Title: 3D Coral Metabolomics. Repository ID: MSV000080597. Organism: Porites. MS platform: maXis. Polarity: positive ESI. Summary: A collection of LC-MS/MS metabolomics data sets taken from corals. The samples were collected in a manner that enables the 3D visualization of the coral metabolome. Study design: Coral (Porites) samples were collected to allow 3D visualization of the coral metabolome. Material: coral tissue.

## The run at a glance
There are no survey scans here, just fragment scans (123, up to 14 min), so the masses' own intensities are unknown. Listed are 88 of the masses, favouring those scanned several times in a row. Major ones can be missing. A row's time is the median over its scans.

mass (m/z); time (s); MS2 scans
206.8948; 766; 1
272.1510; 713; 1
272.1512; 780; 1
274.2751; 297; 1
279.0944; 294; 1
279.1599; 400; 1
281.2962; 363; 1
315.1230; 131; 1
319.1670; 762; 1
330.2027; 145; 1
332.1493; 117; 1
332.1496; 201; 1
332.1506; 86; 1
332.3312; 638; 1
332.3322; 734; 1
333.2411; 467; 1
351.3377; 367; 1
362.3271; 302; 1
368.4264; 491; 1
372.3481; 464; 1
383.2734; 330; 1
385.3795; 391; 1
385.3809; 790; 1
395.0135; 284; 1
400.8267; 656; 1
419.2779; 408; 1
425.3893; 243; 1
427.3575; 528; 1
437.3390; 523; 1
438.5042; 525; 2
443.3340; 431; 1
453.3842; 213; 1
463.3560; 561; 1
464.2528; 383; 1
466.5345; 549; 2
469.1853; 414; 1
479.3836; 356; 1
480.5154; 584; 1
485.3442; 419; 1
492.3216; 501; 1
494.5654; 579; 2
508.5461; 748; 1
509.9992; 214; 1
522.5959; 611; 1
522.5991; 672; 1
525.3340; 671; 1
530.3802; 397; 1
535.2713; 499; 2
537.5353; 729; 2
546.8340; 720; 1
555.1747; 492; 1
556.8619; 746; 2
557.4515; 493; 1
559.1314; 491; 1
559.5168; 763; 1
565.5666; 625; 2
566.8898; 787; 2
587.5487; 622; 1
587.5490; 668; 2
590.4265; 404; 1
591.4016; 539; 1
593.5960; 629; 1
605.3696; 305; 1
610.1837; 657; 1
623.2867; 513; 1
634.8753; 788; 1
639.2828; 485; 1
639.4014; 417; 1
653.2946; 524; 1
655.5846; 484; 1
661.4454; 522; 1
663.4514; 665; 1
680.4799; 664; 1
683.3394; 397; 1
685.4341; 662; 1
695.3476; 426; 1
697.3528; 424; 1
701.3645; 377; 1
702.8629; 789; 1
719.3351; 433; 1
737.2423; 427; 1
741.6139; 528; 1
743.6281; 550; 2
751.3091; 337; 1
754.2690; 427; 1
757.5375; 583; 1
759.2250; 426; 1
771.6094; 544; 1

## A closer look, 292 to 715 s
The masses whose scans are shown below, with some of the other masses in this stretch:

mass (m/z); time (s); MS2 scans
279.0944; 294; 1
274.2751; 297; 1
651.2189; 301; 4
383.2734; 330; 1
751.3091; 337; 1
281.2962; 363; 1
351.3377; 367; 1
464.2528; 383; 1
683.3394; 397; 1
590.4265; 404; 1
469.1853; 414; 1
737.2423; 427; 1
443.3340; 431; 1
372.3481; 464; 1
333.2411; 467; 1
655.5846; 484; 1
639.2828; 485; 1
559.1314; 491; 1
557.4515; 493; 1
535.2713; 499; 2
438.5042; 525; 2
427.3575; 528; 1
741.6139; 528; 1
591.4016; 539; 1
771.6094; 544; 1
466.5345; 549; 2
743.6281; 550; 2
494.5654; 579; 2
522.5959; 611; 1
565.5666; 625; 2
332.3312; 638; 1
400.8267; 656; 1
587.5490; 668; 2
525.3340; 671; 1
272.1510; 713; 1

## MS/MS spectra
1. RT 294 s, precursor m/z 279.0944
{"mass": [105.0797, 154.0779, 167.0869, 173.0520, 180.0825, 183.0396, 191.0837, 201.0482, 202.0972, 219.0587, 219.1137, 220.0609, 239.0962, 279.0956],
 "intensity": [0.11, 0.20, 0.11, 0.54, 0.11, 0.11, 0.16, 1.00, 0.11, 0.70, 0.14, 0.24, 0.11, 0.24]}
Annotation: Ion formula C18H16OP+; adduct and structure open.

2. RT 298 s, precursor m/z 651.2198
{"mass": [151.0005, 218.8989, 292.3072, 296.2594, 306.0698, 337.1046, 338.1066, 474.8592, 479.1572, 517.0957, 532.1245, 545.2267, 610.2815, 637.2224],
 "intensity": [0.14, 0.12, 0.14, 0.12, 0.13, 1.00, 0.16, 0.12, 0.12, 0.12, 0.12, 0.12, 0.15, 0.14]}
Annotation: Tentative composition C36H36NaO10+. Some main peaks are unassigned, so the spectrum may be mixed.

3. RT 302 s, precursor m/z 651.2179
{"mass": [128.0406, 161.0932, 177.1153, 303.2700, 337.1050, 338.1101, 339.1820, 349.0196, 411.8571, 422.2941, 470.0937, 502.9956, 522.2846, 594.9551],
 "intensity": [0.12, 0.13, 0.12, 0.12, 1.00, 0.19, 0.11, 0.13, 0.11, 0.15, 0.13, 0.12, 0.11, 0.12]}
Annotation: Tentative composition C36H36NaO10+. This ion alone may not settle the call.
Annotated peaks: 161.0932 = C9H14NaO+; 339.1820 = C18H27O6+

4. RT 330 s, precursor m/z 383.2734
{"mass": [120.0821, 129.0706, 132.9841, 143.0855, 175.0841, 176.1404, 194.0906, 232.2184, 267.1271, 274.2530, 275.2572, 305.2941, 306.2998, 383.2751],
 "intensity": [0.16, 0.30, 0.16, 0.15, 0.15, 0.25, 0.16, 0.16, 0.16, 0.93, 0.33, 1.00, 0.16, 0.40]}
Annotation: Small ions: 143.0855 C11H11+, 129.0706 C10H9+, 120.0821 C8H10N+.

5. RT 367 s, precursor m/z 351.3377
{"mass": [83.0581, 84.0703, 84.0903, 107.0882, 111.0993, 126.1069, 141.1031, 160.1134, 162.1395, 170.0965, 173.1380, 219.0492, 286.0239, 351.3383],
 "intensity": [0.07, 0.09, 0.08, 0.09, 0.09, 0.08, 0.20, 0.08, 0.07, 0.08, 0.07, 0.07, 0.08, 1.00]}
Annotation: Small ions: 141.1031 C7H13N2O+.

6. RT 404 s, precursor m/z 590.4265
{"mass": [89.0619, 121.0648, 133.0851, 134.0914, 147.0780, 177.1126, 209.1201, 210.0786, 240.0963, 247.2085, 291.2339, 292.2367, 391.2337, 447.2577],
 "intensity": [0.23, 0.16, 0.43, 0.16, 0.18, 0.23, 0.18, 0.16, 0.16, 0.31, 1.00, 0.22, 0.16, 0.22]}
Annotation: C31H60NO9+; most likely C31H56O9 as [M+NH4]+. No structure assigned.
Possible structures for C31H56O9 [M+NH4]+ (probability): 0.48 CCCCCCCCCc1ccc(OCCOCCOCCOCCOCCOCCOCCOCCO)cc1; 0.04 CC(C)CCCCCCc1cccc(OCCOCCOCCOCCOCCOCCOCCOCCO)c1; 0.48 other
Annotated peaks: 121.0648 = C8H9O+; 291.2339 = C19H31O2+; 391.2337 = C19H35O8+; 447.2577 = C22H39O9+

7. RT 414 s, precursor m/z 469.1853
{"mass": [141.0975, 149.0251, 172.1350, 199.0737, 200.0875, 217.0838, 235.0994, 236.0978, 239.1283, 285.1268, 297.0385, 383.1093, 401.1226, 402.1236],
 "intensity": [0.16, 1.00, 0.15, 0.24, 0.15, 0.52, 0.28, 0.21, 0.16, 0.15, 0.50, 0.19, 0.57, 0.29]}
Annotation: Mass differences fit C5H8 to 401.1226.

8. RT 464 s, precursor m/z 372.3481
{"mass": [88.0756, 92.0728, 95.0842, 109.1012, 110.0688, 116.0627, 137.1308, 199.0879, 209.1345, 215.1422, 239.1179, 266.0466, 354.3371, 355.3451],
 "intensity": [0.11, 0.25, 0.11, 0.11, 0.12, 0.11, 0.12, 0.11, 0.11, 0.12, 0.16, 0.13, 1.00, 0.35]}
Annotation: Tentative composition C22H46NO3+.

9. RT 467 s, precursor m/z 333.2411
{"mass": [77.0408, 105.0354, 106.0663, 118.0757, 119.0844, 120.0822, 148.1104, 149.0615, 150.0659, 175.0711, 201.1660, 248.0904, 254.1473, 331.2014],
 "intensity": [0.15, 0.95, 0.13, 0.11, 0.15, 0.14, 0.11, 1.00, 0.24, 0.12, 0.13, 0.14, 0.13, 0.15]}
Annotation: Small ions: 106.0663 C7H8N+.

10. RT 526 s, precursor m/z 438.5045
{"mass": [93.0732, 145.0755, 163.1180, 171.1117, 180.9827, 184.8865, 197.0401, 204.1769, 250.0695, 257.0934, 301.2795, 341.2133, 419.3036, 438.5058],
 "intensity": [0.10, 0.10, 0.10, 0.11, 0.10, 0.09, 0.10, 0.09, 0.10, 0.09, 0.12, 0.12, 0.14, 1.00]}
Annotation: Tentative composition C30H64N+. A better scan would help confirm this.

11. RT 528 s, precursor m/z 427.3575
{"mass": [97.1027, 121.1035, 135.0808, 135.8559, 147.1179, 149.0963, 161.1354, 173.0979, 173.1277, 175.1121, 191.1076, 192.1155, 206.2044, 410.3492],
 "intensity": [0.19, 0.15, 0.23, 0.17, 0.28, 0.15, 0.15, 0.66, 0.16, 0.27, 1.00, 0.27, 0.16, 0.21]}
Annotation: Tentative composition C29H47O2+. Some main peaks are unassigned, so the spectrum may be mixed.

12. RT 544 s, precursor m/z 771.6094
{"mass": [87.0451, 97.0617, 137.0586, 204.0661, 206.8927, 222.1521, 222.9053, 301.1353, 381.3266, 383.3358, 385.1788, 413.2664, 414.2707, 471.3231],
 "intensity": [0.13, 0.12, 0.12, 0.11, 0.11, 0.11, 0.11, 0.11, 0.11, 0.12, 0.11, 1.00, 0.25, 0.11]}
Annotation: Small ions: 87.0451 C4H7O2+.

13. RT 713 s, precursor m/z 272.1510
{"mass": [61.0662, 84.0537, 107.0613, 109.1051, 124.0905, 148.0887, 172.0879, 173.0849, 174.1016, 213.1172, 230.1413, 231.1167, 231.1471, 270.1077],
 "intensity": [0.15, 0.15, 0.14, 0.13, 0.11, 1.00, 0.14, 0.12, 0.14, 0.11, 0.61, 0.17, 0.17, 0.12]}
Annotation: Mass differences fit C2H2O to 230.1413.

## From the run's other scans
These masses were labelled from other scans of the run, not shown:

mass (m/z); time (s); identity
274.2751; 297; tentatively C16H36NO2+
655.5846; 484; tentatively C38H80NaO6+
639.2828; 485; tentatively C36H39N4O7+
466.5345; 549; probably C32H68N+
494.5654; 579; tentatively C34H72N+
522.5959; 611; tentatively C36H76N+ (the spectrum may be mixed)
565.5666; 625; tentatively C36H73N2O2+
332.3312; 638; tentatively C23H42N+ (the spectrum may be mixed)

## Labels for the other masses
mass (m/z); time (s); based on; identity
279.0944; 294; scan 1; probably C18H16OP+
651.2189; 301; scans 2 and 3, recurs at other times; tentatively C36H36NaO10+ (the spectrum may be mixed) (perhaps background, or a peak's tail)
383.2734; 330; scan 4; unassigned
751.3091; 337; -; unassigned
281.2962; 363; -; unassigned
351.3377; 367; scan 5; unassigned
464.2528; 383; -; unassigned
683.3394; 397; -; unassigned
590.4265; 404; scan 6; probably C31H56O9 [M+NH4]+
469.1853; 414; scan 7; unassigned
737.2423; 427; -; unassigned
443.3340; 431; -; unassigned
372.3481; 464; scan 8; tentatively C22H46NO3+
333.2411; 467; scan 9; unassigned
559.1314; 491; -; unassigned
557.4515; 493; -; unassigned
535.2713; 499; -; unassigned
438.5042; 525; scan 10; tentatively C30H64N+
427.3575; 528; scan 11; tentatively C29H47O2+ (the spectrum may be mixed)
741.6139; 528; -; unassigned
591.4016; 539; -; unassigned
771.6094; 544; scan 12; unassigned
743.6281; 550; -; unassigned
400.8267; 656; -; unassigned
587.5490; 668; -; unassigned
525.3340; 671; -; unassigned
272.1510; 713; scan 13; unassigned